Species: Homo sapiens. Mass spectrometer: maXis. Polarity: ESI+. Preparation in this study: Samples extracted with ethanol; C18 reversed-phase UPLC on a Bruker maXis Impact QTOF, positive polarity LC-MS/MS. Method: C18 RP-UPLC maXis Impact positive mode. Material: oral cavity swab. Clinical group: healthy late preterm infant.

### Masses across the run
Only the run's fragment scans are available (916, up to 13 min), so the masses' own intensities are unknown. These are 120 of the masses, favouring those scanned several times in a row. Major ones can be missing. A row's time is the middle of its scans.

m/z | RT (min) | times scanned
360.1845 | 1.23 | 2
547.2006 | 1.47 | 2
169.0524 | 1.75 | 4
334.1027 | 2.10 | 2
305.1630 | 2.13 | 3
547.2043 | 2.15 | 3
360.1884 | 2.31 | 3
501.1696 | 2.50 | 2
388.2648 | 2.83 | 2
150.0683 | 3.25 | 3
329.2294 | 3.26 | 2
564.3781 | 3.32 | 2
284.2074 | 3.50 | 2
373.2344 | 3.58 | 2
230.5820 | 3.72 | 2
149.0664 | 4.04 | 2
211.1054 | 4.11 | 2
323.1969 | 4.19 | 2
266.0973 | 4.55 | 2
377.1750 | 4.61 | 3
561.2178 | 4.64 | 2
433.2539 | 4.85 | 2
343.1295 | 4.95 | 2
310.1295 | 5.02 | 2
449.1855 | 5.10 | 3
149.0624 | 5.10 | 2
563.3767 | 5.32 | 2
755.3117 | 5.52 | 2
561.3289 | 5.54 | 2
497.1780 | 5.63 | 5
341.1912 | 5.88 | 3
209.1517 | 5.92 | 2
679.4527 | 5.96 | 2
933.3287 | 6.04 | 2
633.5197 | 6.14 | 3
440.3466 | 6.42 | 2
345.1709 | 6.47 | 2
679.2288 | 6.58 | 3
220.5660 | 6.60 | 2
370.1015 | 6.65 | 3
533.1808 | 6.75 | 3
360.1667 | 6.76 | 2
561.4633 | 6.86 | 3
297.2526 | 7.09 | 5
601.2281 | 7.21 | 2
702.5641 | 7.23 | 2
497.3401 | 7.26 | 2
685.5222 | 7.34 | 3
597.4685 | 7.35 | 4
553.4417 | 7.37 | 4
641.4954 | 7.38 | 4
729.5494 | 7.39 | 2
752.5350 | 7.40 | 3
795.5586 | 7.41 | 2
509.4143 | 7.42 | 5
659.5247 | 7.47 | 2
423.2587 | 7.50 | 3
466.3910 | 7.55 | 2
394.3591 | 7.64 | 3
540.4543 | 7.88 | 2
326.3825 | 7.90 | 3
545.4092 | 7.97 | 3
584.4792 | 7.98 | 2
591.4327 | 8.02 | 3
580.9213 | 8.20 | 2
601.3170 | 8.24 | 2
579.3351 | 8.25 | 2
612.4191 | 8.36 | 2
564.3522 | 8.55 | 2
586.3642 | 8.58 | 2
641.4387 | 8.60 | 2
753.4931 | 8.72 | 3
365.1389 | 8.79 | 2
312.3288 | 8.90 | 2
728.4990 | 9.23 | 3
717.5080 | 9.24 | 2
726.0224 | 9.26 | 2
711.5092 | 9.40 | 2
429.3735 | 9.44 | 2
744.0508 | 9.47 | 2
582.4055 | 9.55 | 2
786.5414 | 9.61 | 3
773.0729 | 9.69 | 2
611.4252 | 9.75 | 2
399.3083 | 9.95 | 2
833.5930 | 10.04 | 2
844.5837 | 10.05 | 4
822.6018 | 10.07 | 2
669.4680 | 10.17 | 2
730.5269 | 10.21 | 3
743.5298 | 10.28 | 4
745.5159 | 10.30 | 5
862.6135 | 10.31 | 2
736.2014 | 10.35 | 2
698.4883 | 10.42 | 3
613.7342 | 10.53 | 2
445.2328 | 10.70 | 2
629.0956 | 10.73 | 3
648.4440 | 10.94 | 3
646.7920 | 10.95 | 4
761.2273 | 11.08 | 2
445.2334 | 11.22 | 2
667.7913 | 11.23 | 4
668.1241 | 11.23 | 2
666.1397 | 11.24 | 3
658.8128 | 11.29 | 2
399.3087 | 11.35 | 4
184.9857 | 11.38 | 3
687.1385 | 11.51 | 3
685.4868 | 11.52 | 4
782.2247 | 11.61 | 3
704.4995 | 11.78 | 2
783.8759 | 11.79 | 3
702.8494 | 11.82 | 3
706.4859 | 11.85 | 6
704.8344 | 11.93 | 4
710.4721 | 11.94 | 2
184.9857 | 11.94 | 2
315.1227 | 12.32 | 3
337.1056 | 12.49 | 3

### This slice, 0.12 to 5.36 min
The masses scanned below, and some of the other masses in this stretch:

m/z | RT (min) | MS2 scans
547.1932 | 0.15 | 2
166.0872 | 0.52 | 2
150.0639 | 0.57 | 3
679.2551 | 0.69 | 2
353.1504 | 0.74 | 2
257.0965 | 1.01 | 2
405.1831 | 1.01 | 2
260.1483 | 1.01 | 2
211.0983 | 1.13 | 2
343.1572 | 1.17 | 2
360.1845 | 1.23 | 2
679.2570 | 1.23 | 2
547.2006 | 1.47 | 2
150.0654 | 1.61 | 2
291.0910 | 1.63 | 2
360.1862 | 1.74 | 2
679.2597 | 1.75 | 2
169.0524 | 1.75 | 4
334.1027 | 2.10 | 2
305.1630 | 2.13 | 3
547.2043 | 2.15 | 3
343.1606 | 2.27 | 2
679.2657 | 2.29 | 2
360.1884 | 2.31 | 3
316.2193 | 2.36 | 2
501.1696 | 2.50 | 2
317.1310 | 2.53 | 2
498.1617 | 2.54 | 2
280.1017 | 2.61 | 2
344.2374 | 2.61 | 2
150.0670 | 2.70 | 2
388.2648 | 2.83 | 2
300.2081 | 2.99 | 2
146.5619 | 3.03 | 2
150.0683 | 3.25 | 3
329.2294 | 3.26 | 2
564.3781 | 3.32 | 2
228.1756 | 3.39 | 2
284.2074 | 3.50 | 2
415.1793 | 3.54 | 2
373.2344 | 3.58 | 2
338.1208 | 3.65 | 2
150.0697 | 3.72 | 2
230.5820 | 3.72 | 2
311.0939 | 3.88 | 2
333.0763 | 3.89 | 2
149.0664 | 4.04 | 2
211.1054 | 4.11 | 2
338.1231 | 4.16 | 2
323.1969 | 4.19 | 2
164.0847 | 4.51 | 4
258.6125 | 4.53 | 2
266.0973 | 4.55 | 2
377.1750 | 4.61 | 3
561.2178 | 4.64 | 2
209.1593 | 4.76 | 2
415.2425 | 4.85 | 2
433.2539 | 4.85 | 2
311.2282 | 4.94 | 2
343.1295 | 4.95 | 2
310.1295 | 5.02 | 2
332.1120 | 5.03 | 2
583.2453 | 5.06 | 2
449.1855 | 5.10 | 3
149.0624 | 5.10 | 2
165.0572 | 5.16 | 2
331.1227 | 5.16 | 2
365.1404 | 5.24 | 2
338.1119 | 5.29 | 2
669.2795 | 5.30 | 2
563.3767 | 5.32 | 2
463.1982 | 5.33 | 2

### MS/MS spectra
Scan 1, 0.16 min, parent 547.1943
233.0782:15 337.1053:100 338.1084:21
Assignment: Ranked ion formulas (unconfirmed): C26H31N2O11+, score 0.09.

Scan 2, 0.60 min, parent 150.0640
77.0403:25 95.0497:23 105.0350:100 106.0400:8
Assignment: Ion formula C9H9O2+; adduct and structure open. What was isolated is the M+1 isotope of that ion. Estimated probability 0.95.

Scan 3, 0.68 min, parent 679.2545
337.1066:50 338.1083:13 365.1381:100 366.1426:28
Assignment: Ranked ion formulas (unconfirmed): C40H39O10+, score 0.22.

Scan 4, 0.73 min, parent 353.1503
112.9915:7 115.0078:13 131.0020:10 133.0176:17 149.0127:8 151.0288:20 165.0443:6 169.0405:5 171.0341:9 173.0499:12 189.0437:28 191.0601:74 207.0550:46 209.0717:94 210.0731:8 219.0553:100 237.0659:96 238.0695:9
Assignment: Ranked ion formulas (unconfirmed): C12H25N4O6S+, score 0.10.

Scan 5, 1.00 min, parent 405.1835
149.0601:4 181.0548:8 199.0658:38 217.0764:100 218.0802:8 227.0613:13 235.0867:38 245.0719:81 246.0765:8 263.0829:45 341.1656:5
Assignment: Ranked ion formulas (unconfirmed): C21H29N2O4S+, score 0.42.

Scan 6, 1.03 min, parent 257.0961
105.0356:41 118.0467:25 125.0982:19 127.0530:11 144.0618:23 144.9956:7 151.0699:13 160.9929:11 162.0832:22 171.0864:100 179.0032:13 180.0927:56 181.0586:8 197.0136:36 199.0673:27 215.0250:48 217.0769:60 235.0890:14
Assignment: Likely metal adduct ion. Estimated probability 0.50.

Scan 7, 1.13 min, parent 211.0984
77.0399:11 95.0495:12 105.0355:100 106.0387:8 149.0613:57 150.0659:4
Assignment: Likely 2-(2-Hydroxyethoxy)ethyl benzoate, O=C(OCCOCCO)c1ccccc1 (C11H14O4, [M+H]+). Estimated probability 0.75. Likely class: Benzene and substituted derivatives.
Peak assignments:
- 77.0399 C6H5+ phenyl
- 95.0495 C6H7O+ (C5H8O3 lost)
- 105.0355 C7H5O+ benzoyl
- 149.0613 C9H9O2+ (piece *CCOC(=O)c1ccccc1)
Structure candidates for C11H14O4 [M+H]+, most likely first:
- 2-(2-Hydroxyethoxy)ethyl benzoate, O=C(OCCOCCO)c1ccccc1 (0.75)
- something else (0.25)

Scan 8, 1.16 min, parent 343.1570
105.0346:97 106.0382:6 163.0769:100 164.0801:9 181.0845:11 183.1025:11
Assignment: [M+H]+ of C20H22O5; best candidate, uncertain: Di(propylene glycol) dibenzoate, CC(COCC(C)OC(=O)c1ccccc1)OC(=O)c1ccccc1. Estimated probability 0.60. Likely class: Benzene and substituted derivatives.
Peak assignments:
- 105.0346 C7H5O+
- 163.0769 C10H11O2+ (C10H12O3 lost)
- 181.0845 C10H13O3+ (C10H10O2 lost)
- 183.1025 C10H15O3+ (C10H8O2 lost)
Structure candidates for C20H22O5 [M+H]+, most likely first:
- Di(propylene glycol) dibenzoate, CC(COCC(C)OC(=O)c1ccccc1)OC(=O)c1ccccc1 (0.60)
- 2-(2-benzoyloxypropoxy)propyl benzoate, CC(COC(=O)c1ccccc1)OCC(C)OC(=O)c1ccccc1 (0.11)
- 3-(3-benzoyloxypropoxy)propyl benzoate, O=C(OCCCOCCCOC(=O)c1ccccc1)c1ccccc1 (0.10)
- 2-(1-benzoyloxypropan-2-yloxy)propyl benzoate, CC(COC(=O)c1ccccc1)OC(C)COC(=O)c1ccccc1 (0.09)
- something else (0.10)

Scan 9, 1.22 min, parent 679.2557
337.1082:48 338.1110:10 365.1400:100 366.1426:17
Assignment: Ranked ion formulas (unconfirmed): C33H43O15+, score 0.19; C40H39O10+, score 0.10; C31H44NaO15+, score 0.09.

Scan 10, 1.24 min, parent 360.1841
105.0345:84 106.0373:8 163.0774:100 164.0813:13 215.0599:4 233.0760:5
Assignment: Appears at about the same time as scan 8, and the two masses fit one molecule, C20H22O5, as [M+H]+ there and [M+NH4]+ here. [M+NH4]+ of C20H22O5; best candidate, uncertain: Di(propylene glycol) dibenzoate, CC(COCC(C)OC(=O)c1ccccc1)OC(=O)c1ccccc1. Estimated probability 0.63. Likely class: Benzene and substituted derivatives.
Peak assignments:
- 105.0345 C7H5O+
- 163.0774 C10H11O2+ (C10H15NO3 lost)
Structure candidates for C20H22O5 [M+NH4]+, most likely first:
- Di(propylene glycol) dibenzoate, CC(COCC(C)OC(=O)c1ccccc1)OC(=O)c1ccccc1 (0.63)
- 2-(2-benzoyloxypropoxy)propyl benzoate, CC(COC(=O)c1ccccc1)OCC(C)OC(=O)c1ccccc1 (0.14)
- 2-(1-benzoyloxypropan-2-yloxy)propyl benzoate, CC(COC(=O)c1ccccc1)OC(C)COC(=O)c1ccccc1 (0.06)
- 3-(3-benzoyloxypropoxy)propyl benzoate, O=C(OCCCOCCCOC(=O)c1ccccc1)c1ccccc1 (0.04)
- something else (0.13)

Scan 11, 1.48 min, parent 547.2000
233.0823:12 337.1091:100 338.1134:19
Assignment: Ranked ion formulas (unconfirmed): C32H32KN2O4+, score 0.18.

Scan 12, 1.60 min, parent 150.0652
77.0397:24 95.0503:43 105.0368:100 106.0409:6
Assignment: Tentative composition C7H8N3O+. This scan alone may not settle the call. Much of the strong signal is not assigned to this ion.

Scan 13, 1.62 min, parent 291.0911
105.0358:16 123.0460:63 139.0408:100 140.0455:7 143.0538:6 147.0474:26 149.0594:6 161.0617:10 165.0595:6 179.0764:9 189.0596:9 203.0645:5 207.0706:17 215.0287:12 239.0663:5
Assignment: Ranked ion formulas (unconfirmed): C13H15N4O2S+, score 0.54. If right, neutral C13H14N4O2S, [M+H]+. Assuming C13H15N4O2S+: fragment formulas: 215.0287 C11H7N2OS+, 207.0706 C9H11N4S+, 203.0645 C11H11N2S+, 149.0594 C9H9O2+, 147.0474 C6H11O2S+, 143.0538 C7H11OS+.

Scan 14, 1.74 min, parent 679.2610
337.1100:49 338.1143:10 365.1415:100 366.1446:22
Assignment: Ranked ion formulas (unconfirmed): C33H43O15+, score 0.44.

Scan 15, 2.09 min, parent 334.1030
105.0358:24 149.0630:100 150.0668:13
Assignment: Ranked ion formulas (unconfirmed): C19H16N3OS+, score 0.16; C16H17FN3O2S+, score 0.14.

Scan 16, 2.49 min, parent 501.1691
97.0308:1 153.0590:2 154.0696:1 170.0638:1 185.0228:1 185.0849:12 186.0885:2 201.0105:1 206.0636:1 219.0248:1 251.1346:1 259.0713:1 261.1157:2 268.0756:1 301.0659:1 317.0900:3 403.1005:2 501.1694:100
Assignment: Ranked ion formulas (unconfirmed): C25H29N2O7S+, score 0.12.

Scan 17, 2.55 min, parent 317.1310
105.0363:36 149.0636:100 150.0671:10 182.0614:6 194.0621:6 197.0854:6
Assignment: Tentative composition C18H19O5+. What was isolated is the M+2 isotope of that ion.

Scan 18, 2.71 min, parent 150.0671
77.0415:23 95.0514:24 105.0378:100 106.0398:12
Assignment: Ion C7H8N3O+, likely [M+H]+ of C7H7N3O; structure open. Much of the strong signal is not assigned to this ion.

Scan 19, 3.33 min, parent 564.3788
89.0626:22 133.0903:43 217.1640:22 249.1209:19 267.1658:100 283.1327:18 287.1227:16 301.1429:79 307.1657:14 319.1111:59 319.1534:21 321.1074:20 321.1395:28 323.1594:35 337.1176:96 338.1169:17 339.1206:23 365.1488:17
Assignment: Tentative composition C28H54NO10+. The call may need more than this one scan. Estimated probability 0.56.
Peak assignments:
- 283.1327 C18H19O3+
- 301.1429 C18H21O4+
- 337.1176 C13H21O10+
- 365.1488 C15H25O10+ (C13H29N lost)

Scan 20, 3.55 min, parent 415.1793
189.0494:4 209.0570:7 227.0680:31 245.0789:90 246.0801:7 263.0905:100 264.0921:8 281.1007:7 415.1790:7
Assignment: Ranked ion formulas (unconfirmed): C21H27N4O3S+, score 0.12.

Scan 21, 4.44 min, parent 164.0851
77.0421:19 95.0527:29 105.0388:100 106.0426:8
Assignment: Ranked ion formulas (unconfirmed): C5H14N3OS+, score 0.50. If right, neutral C5H13N3OS, [M+H]+. Assuming C5H14N3OS+: assigned product ions: 105.0388 C4H9OS+, 77.0421 C3H9S+.

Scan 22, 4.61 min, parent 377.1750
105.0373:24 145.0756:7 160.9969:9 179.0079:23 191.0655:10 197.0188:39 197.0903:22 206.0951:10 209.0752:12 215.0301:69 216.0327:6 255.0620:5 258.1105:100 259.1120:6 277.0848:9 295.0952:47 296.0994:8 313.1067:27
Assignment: Ranked ion formulas (unconfirmed): C16H29N2O6S+, score 0.13.

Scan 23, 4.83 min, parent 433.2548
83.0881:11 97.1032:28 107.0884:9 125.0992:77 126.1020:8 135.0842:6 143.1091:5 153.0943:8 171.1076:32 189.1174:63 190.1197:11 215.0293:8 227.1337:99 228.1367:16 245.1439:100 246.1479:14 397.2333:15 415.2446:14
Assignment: Losses from the precursor: H2O to 415.2446, 2 H2O to 397.2333. Low-mass fragments fit 97.1032 C7H13+.

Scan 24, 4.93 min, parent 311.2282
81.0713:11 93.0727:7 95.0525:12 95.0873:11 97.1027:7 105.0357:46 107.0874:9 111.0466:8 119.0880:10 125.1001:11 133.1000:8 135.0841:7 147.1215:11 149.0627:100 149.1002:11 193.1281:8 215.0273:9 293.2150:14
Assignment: Low-mass fragments fit 107.0874 C8H11+, 97.1027 C7H13+, 95.0873 C7H11+, 81.0713 C6H9+.

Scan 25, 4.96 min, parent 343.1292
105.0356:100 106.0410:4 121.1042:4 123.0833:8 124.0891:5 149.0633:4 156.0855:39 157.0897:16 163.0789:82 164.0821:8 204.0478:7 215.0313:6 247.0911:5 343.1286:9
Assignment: Tentative composition C13H24N2NaO5S+. The call may need more than this one scan. Estimated probability 0.58.
Peak assignments:
- 105.0356 C4H9OS+
- 149.0633 C6H13O2S+ (C7H11N2NaO3 lost)
- 156.0855 C8H14NS+ (C5H10NNaO5 lost)
- 163.0789 C7H15O2S+ (C6H9N2NaO3 lost)
- 204.0478 C11H10NOS+
- 247.0911 C13H15N2OS+
- 343.1286 C13H24N2NaO5S+ (precursor)

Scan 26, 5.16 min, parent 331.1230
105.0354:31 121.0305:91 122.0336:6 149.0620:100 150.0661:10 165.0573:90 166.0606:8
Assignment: Ranked ion formulas (unconfirmed): C16H19N4O2S+, score 0.51. If right, neutral C16H18N4O2S, [M+H]+.

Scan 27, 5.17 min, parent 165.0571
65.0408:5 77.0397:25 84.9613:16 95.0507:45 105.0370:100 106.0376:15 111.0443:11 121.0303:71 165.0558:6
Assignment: Ion formula C9H9O3+; adduct and structure open. Estimated probability 1.00.
Peak assignments:
- 77.0397 C6H5+ (C3H4O3 lost)
- 95.0507 C6H7O+ (C3H2O2 lost)
- 111.0443 C6H7O2+ (C3H2O lost)
- 121.0303 C7H5O2+ (C2H4O lost)
- 165.0558 C9H9O3+ (precursor)

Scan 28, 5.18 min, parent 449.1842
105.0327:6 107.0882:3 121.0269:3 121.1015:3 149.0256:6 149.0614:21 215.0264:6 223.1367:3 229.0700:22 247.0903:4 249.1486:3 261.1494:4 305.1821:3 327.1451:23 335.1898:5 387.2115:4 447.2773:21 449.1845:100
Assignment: Tentative composition C21H30NaO9+. This scan alone may not settle the call. Estimated probability 0.65.
Peak assignments:
- 121.1015 C9H13+
- 149.0614 C9H9O2+
- 335.1898 C19H27O5+ (C2H3NaO4 lost)

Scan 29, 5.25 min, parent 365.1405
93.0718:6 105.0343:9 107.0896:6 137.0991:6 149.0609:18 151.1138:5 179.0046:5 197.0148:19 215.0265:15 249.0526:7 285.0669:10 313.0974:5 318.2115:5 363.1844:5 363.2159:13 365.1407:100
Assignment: Tentative composition C20H22NaO5+. This scan alone may not settle the call.

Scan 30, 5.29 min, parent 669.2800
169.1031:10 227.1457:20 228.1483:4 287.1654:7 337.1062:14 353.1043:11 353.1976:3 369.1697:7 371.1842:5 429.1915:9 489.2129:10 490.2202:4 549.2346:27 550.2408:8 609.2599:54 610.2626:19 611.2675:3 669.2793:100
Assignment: Tentative composition C30H46NaO15+. This scan alone may not settle the call. Estimated probability 0.72.
Peak assignments:
- 169.1031 C13H13+
- 227.1457 C16H19O+
- 369.1697 C20H26NaO5+
- 429.1915 C22H30NaO7+
- 489.2129 C24H34NaO9+ (C6H12O6 lost)
- 669.2793 C30H46NaO15+ (precursor)

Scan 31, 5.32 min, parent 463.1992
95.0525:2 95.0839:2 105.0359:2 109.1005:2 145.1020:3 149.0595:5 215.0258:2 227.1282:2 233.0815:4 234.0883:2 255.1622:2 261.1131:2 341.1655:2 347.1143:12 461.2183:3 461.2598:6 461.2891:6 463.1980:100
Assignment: Ion C22H32NaO9+, likely [M+Na]+ of C22H32O9; structure open. This scan alone may not settle the call. Estimated probability 0.75.
Peak assignments:
- 145.1020 C11H13+
- 255.1622 C14H23O4+
- 347.1143 C16H20NaO7+ (C6H12O2 lost)
- 463.1980 C22H32NaO9+ (precursor)

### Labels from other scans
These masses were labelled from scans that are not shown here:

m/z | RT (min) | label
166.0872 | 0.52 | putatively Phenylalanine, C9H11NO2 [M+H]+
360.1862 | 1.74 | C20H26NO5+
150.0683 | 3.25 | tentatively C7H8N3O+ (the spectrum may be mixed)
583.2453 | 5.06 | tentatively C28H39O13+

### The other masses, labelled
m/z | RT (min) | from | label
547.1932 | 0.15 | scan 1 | unknown
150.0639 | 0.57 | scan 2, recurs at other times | perhaps an isotope peak of C9H9O2+ (perhaps background, or a peak's tail)
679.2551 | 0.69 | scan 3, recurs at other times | unknown (perhaps background, or a peak's tail)
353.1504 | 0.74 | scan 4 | unknown
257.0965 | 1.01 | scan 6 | probably a metal adduct ion
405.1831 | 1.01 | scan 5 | unknown
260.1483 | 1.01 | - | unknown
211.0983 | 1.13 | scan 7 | likely 2-(2-Hydroxyethoxy)ethyl benzoate, C11H14O4 [M+H]+, usually a lab contaminant
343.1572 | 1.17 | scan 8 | tentatively Di(propylene glycol) dibenzoate, C20H22O5 [M+H]+, usually a lab contaminant
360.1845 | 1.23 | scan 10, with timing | probably [M+NH4]+ of the molecule that gives 343.1572 (tentatively Di(propylene glycol) dibenzoate), usually a lab contaminant
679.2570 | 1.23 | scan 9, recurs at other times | unknown (perhaps background, or a peak's tail)
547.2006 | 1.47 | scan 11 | unknown
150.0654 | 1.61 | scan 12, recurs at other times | tentatively C7H8N3O+ (the spectrum may be mixed) (perhaps background, or a peak's tail)
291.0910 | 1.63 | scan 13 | unknown
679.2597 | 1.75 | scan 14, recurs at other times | unknown (perhaps background, or a peak's tail)
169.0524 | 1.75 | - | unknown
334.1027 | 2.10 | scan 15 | unknown
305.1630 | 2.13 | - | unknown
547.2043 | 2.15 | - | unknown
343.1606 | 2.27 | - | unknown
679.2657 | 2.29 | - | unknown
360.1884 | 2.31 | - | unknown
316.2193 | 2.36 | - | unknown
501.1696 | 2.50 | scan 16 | unknown
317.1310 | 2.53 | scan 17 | perhaps an isotope peak of C18H19O5+
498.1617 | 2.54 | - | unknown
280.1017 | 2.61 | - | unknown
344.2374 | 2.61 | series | probably an ethoxylated polymer, in a series with steps of C2H4O
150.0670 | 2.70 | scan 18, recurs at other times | probably C7H7N3O [M+H]+ (the spectrum may be mixed) (perhaps background, or a peak's tail)
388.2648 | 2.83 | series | probably an ethoxylated polymer, in a series with steps of C2H4O
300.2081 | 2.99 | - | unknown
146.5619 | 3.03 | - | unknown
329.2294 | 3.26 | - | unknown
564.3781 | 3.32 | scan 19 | tentatively C28H54NO10+, in a PEG-type series, so probably a contaminant
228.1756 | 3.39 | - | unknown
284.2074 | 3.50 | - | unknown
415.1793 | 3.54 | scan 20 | unknown
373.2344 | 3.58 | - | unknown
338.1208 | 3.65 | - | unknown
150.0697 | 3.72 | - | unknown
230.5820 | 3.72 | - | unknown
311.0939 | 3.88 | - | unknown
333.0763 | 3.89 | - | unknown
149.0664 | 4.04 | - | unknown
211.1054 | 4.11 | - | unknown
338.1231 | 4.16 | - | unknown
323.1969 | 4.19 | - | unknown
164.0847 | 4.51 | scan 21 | unknown
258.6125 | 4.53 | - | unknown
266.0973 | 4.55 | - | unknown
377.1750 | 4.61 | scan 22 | unknown
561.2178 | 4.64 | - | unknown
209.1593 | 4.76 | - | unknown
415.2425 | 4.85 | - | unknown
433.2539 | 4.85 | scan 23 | unknown
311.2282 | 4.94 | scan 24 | unknown
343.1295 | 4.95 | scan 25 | tentatively C13H24N2NaO5S+
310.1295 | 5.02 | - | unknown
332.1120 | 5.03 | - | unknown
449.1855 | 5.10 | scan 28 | tentatively C21H30NaO9+
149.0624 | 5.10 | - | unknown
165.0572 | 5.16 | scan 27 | C9H9O3+
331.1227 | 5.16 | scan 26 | unknown
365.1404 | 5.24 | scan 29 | tentatively C20H22NaO5+
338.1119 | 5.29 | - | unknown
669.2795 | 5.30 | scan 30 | tentatively C30H46NaO15+
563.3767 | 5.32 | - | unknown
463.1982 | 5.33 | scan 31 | probably C22H32O9 [M+Na]+

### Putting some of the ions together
- At 1.17 min, 2 masses probably come from one molecule, tentatively Di(propylene glycol) dibenzoate (C20H22O5), usually a lab contaminant: 343.1572 [M+H]+ and 360.1845 [M+NH4]+.